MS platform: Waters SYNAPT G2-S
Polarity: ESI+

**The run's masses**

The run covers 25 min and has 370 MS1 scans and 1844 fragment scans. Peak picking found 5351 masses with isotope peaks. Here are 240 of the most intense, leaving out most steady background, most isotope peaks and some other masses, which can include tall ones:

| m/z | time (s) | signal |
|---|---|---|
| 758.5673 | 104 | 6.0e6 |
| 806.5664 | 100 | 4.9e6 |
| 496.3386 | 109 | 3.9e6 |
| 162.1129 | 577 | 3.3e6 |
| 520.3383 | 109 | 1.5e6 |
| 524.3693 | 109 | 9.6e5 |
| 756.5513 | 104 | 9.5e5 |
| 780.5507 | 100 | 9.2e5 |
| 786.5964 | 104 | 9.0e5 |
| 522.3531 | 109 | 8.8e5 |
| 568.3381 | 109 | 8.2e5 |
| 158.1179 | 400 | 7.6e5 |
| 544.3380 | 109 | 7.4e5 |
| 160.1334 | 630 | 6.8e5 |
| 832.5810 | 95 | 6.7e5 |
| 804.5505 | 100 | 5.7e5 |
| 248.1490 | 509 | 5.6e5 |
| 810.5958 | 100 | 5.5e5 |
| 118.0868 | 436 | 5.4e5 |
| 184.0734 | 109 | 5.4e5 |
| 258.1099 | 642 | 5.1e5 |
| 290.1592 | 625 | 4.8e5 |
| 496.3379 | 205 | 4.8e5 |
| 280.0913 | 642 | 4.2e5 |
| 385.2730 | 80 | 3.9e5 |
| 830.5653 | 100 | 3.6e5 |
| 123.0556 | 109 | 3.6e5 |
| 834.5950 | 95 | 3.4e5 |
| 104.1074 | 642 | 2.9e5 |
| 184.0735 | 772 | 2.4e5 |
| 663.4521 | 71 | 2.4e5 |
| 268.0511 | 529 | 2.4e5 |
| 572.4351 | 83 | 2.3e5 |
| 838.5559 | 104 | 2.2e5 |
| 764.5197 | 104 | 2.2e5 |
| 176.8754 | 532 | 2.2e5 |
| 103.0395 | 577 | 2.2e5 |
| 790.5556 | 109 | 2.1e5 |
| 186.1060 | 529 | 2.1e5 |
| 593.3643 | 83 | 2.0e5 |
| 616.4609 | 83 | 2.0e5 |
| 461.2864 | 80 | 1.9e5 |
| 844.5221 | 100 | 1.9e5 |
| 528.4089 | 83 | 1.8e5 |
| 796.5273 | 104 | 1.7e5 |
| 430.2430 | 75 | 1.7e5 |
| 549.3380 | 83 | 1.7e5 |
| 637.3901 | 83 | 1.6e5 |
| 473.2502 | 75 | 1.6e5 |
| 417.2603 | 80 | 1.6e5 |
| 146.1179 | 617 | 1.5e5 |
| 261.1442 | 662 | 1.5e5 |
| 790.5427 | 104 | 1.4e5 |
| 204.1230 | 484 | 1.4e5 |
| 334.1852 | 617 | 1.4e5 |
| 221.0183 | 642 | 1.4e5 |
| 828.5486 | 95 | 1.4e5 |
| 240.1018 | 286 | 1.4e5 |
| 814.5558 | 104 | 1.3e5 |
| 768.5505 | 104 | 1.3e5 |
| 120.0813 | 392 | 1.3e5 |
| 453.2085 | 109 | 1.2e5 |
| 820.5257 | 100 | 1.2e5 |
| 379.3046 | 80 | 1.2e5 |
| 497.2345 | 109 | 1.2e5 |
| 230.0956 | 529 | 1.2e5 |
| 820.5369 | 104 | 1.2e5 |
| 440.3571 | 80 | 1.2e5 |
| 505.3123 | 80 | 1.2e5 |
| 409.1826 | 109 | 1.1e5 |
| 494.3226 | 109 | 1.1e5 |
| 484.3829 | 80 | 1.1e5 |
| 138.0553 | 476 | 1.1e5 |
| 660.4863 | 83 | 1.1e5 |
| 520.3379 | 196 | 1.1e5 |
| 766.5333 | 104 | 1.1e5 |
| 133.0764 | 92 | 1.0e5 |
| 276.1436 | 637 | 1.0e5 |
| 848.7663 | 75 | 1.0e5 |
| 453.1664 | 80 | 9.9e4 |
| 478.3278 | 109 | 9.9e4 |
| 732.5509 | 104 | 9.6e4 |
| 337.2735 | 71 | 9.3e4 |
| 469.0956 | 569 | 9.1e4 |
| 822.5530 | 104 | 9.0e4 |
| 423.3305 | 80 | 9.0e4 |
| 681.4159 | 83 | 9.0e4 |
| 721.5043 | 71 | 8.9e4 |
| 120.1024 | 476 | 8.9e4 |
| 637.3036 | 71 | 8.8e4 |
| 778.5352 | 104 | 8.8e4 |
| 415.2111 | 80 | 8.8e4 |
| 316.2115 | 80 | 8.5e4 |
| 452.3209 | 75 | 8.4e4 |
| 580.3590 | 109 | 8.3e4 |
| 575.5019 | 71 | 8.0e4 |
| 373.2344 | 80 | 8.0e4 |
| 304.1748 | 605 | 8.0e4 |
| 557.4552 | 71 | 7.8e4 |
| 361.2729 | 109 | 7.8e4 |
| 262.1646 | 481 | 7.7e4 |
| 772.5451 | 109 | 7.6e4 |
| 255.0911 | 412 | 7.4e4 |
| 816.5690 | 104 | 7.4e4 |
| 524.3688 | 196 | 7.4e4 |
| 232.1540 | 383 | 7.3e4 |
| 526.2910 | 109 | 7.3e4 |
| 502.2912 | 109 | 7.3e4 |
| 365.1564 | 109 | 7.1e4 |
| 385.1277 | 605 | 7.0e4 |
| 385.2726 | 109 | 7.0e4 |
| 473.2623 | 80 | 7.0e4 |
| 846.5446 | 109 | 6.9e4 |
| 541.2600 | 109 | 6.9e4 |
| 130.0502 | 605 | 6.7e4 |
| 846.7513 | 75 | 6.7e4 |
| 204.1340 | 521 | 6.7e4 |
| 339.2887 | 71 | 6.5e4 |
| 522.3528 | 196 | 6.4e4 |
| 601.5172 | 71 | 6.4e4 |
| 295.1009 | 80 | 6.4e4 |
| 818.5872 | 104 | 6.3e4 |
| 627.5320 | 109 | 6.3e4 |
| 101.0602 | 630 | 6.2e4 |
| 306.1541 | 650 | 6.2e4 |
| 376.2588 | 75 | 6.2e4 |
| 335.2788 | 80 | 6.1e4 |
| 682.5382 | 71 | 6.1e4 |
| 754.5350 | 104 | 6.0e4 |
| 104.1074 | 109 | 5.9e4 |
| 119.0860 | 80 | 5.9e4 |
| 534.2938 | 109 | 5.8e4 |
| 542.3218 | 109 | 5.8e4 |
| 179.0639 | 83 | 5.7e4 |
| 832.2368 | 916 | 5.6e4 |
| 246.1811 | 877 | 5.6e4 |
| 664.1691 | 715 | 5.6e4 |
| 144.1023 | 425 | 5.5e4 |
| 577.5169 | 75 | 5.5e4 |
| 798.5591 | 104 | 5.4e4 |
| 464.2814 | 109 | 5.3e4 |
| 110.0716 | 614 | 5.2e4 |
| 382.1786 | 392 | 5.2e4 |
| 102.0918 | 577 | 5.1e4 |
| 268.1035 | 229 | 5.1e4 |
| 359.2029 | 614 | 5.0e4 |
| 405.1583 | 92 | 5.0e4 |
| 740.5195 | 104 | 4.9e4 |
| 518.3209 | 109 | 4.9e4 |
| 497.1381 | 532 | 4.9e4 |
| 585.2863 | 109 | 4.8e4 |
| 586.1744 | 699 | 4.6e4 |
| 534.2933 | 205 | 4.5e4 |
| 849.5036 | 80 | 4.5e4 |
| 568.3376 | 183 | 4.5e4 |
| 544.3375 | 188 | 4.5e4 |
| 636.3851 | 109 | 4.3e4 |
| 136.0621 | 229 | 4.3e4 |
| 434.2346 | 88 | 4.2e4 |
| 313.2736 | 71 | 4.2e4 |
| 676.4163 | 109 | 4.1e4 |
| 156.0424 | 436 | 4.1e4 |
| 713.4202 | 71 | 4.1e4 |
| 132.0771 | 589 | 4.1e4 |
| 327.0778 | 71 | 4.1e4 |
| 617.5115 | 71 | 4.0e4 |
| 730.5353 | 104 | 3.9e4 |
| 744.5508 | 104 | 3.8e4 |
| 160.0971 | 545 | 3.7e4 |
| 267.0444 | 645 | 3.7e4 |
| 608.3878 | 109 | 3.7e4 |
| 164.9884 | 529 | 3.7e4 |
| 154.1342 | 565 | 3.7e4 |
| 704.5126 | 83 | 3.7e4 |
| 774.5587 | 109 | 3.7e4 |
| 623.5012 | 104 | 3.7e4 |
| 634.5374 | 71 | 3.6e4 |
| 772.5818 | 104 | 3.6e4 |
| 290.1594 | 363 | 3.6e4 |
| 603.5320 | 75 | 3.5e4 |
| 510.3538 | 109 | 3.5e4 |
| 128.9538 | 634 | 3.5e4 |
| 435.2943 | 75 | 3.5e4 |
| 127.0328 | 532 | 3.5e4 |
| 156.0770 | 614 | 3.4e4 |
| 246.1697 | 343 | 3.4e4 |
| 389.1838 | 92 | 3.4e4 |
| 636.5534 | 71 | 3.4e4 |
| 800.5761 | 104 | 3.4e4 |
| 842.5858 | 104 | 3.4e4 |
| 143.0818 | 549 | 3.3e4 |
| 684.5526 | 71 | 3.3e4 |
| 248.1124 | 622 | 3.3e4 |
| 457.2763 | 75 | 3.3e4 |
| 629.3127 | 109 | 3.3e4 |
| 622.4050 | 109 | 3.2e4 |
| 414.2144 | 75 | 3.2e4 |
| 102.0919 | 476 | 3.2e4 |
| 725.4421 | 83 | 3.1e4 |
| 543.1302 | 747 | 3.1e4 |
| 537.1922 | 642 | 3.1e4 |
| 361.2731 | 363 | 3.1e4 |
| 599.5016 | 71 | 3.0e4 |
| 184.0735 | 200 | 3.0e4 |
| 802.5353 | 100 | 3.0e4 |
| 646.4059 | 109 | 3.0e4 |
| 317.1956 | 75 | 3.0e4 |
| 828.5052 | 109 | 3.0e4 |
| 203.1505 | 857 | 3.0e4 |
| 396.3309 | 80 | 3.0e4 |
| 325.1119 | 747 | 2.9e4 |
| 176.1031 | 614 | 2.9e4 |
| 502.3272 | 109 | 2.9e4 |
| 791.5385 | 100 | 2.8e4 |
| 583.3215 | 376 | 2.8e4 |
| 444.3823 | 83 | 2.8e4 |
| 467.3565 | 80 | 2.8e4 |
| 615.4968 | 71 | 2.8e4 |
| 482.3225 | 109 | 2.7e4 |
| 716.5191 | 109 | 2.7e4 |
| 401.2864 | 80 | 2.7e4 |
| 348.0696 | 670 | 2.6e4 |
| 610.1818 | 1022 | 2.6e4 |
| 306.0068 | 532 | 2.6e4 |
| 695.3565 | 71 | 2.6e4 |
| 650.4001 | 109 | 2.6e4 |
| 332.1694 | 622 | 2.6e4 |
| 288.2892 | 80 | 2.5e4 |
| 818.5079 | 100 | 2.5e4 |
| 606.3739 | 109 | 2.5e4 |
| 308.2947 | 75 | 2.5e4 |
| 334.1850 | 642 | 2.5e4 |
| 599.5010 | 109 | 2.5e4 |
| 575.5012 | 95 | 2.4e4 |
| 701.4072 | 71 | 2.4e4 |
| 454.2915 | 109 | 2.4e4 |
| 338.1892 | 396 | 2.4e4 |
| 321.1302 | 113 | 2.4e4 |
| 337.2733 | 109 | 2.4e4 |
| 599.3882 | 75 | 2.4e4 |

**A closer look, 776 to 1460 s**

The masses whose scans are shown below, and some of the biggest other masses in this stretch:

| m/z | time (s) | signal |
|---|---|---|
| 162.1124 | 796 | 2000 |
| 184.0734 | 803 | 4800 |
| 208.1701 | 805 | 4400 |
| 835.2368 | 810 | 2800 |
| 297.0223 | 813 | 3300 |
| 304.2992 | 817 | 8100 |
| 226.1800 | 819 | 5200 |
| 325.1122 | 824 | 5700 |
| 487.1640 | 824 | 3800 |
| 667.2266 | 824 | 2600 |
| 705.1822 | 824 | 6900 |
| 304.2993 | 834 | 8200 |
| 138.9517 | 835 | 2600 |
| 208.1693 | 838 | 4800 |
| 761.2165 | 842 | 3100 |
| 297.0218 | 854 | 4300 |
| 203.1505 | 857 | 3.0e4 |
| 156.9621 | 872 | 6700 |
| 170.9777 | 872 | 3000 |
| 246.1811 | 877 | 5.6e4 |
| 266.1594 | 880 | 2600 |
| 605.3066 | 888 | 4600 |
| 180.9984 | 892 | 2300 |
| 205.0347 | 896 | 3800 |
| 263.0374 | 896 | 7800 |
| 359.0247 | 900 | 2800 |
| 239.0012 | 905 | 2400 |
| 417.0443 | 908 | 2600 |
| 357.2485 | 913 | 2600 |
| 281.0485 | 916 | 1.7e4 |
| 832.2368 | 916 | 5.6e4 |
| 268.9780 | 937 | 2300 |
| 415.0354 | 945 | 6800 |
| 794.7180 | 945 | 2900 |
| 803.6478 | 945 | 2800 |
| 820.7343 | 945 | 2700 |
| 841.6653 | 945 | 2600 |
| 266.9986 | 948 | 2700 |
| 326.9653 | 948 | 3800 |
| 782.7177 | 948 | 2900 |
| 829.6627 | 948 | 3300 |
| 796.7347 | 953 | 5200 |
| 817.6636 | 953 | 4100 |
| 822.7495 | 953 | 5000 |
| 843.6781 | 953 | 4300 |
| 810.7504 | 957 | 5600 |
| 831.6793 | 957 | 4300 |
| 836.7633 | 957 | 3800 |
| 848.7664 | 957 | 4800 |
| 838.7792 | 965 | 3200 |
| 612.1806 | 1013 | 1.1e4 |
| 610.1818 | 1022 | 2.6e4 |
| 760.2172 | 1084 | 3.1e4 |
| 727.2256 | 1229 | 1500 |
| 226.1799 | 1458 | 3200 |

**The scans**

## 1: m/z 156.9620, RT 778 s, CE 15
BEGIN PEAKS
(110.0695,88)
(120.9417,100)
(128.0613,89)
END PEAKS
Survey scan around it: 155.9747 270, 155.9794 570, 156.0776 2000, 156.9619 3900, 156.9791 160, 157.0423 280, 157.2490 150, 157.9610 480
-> Best ion formula, uncertain: C2H5O4S2+.

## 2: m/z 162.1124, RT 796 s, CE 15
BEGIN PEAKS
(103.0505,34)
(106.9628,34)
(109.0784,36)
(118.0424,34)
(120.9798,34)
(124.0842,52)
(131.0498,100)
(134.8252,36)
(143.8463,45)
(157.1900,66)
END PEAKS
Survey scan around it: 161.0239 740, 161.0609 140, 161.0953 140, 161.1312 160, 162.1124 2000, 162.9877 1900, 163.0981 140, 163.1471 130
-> Best ion formula, uncertain: C7H16NO3+. This scan alone may not settle the call. Much of the strong signal is not assigned to this ion.

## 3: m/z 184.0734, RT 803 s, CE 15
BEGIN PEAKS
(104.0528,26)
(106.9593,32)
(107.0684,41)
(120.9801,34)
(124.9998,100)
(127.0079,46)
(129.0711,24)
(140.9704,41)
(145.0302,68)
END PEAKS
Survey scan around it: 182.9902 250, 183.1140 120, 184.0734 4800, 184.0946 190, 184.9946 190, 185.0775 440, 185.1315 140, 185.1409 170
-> Composition C5H15NO4P+; not identified further. This scan alone may not settle the call. Much of the strong signal is not assigned to this ion.

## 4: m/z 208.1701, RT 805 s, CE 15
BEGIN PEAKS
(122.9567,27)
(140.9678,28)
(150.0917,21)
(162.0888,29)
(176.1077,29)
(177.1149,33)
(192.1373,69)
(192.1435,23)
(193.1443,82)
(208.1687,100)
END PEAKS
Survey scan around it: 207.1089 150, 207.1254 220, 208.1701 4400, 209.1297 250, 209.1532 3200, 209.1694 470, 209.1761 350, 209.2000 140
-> Best ion formula, uncertain: C13H22NO+. This scan alone may not settle the call.

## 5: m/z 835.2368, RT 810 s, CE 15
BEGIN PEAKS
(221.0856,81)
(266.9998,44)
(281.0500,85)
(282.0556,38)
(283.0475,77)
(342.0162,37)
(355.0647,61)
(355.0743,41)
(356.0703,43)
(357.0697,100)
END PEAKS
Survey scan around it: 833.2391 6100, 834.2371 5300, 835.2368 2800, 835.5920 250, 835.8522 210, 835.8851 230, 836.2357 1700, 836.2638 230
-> Reads as siloxane background ion. This scan alone may not settle the call. The spectrum may be mixed.

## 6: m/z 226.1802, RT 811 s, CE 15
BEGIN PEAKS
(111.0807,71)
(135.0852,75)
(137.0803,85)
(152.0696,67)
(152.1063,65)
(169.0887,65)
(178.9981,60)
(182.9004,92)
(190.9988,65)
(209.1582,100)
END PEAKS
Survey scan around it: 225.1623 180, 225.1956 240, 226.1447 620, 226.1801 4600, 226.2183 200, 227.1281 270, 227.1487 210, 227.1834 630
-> Best ion formula, uncertain: C13H24NO2+. This scan alone may not settle the call. Much of the strong signal is not assigned to this ion.

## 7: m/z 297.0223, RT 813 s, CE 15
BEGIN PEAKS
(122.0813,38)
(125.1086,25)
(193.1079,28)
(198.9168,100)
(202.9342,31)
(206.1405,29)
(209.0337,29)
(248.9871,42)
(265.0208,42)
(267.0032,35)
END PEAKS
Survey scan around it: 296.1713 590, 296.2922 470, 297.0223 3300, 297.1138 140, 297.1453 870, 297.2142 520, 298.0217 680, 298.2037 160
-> No formula scored well. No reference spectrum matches.

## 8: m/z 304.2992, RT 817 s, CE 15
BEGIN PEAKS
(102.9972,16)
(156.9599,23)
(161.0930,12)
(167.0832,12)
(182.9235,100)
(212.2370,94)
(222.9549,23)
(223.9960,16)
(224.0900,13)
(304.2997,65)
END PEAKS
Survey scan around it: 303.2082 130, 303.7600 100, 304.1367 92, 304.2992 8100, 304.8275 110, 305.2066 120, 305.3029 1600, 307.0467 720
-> Best ion formula, uncertain: C21H38N+. Much of the strong signal is not assigned to this ion.

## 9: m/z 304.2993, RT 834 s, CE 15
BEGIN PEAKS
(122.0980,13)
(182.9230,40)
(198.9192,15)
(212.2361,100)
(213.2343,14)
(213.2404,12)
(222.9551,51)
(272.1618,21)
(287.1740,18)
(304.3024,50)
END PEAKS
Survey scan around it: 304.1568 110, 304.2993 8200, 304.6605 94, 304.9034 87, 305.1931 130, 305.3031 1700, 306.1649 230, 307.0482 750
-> Tentatively Benzododecinium, CCCCCCCCCCCC[N+](C)(C)Cc1ccccc1 or a related isomer (C21H38N, [M]+). Much of the strong signal is not assigned to this ion.

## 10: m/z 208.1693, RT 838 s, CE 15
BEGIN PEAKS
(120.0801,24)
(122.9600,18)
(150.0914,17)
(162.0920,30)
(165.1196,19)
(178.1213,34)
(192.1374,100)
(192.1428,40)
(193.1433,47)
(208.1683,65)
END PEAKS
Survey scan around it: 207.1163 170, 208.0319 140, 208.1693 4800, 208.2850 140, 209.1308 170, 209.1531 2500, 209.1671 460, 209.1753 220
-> Best ion formula, uncertain: C13H22NO+.

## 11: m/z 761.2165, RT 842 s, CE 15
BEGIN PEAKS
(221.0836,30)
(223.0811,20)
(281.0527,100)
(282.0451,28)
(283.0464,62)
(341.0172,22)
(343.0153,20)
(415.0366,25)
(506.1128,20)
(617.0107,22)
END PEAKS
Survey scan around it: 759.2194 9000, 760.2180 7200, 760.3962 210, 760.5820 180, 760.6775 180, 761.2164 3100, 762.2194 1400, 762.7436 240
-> Reads as siloxane background ion. This scan alone may not settle the call.

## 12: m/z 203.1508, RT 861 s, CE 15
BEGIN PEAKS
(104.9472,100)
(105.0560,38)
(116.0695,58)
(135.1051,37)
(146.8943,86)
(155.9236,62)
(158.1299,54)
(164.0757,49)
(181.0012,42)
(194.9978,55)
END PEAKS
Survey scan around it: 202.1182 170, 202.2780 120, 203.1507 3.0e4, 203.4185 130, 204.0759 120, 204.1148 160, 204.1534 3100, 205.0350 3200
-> Best ion formula, uncertain: C8H19N4O2+. The call may need more than this one scan. Much of the strong signal is not assigned to this ion.

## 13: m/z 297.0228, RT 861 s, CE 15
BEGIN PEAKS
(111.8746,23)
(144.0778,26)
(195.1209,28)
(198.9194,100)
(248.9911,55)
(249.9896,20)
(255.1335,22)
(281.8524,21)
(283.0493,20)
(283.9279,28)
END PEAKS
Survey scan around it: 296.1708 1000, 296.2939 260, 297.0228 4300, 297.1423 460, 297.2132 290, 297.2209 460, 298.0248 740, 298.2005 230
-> No formula scored well. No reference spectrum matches.

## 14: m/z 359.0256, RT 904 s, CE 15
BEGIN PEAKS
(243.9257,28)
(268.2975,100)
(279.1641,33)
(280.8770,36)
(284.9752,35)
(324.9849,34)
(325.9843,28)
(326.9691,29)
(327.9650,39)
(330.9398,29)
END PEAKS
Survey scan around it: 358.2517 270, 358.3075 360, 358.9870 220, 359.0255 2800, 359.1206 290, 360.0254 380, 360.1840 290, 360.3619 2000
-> No formula scored well. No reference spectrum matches.

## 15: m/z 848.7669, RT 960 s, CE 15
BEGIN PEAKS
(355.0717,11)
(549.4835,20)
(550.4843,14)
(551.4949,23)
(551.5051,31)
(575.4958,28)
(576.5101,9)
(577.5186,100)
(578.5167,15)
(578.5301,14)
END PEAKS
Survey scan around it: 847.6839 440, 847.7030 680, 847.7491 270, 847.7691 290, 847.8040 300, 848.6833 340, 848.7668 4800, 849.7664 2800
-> Composition C53H102NO6+; not identified further. Likely class: Glycerolipids.
Peaks: 550.4843 = C34H64NO4+; 551.5051 = C35H67O4+; 575.4958 = C36H65NO4+•; 577.5186 = C37H69O4+; 578.5167 = C36H68NO4+

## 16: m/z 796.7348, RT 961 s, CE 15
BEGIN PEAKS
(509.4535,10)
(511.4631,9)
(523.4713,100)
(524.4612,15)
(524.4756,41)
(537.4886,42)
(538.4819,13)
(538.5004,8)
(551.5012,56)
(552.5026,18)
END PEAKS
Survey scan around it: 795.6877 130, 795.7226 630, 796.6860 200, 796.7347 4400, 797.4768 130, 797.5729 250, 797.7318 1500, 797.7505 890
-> Lipid: TG 46:0 (C49H94O6, [M+NH4]+).
Peaks: 523.4713 = C33H63O4+; 537.4886 = C34H65O4+; 538.4819 = C33H64NO4+; 551.5012 = C35H67O4+

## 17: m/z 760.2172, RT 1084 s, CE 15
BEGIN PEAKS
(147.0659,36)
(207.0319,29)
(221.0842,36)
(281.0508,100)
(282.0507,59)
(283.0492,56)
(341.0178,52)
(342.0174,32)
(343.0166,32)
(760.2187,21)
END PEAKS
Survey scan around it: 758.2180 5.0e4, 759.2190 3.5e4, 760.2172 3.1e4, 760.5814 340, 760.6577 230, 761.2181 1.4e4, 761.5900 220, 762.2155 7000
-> Reads as siloxane background ion.

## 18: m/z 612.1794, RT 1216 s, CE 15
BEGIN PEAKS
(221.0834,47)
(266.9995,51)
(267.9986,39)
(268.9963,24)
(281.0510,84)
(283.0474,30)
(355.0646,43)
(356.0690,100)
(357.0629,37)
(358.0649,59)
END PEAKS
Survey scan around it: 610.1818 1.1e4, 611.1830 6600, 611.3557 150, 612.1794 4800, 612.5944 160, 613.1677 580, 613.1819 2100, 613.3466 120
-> Reads as siloxane background ion. This scan alone may not settle the call.

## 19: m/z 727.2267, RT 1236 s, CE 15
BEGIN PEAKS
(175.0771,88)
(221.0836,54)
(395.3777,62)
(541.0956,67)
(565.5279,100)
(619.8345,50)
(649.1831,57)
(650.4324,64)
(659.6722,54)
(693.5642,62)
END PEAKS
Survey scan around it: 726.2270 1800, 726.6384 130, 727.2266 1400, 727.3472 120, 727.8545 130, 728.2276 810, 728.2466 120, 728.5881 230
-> Neutral losses: C6H6 to 649.1831. No formula scored well. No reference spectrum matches. The spectrum may be mixed.

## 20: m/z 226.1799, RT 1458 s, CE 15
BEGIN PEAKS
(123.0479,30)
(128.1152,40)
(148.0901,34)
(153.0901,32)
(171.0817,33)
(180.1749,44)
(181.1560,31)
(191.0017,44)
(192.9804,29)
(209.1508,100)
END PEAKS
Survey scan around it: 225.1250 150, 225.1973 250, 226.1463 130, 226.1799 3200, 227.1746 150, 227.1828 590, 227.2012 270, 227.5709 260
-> Best ion formula, uncertain: C13H24NO2+. Much of the strong signal is not assigned to this ion.

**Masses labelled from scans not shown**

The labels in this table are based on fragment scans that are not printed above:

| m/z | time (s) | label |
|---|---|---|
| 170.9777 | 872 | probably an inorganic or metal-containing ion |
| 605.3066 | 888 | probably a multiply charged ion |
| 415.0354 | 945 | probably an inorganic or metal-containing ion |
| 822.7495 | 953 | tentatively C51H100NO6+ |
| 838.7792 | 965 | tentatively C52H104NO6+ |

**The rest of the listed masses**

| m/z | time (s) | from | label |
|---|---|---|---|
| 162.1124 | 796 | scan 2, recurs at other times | tentatively C7H16NO3+ (the spectrum may be mixed) (perhaps background, or a peak's tail) |
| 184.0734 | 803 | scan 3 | probably C5H15NO4P+ (the spectrum may be mixed) |
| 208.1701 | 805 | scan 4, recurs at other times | tentatively C13H22NO+ (perhaps background, or a peak's tail) |
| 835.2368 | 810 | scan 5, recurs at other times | probably a siloxane background ion (perhaps background, or a peak's tail) |
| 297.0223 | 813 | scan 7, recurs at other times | unknown (perhaps background, or a peak's tail) |
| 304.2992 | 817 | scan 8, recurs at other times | tentatively C21H38N+ (the spectrum may be mixed) (perhaps background, or a peak's tail) |
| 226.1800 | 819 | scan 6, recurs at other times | tentatively C13H24NO2+ (the spectrum may be mixed) (perhaps background, or a peak's tail) |
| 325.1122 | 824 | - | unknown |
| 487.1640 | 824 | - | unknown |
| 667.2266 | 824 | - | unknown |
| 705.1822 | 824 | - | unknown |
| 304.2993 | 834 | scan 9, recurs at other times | tentatively Benzododecinium or an isomer, C21H38N [M]+ (the spectrum may be mixed), usually a lab contaminant (perhaps background, or a peak's tail) |
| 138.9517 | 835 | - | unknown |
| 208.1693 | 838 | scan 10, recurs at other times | tentatively C13H22NO+ (perhaps background, or a peak's tail) |
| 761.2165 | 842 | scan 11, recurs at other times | probably a siloxane background ion (perhaps background, or a peak's tail) |
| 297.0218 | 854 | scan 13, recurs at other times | unknown (perhaps background, or a peak's tail) |
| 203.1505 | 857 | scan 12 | tentatively C8H19N4O2+ (the spectrum may be mixed) |
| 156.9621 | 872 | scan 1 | tentatively C2H5O4S2+ |
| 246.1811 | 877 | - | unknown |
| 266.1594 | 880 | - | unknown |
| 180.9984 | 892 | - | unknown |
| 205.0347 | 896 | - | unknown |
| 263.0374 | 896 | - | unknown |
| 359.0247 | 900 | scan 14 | unknown |
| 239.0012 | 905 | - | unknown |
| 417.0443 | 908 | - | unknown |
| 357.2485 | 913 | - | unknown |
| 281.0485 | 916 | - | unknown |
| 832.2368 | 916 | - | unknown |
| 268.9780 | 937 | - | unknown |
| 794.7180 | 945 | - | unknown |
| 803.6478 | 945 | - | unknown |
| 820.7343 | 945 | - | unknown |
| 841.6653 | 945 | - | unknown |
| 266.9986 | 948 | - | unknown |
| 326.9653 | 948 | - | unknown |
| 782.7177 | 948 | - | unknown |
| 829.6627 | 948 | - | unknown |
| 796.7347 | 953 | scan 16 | TG 46:0, C49H94O6 [M+NH4]+ |
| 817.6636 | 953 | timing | probably [M+K]+ of the molecule that gives 796.7347 (TG 46:0) |
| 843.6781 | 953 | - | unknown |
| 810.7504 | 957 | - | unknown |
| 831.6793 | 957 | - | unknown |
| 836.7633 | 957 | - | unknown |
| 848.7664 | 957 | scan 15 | C53H102NO6+ |
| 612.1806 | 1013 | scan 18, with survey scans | probably an isotope peak of 610.1818 |
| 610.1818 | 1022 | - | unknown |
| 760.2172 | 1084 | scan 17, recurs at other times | probably a siloxane background ion (perhaps background, or a peak's tail) |
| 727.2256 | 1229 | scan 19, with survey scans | probably an isotope peak of 725.2244 |
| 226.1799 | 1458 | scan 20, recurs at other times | tentatively C13H24NO2+ (the spectrum may be mixed) (perhaps background, or a peak's tail) |

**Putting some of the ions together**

- At 953 s, 2 masses probably come from one molecule, TG 46:0 (C49H94O6): 796.7347 [M+NH4]+ and 817.6636 [M+K]+.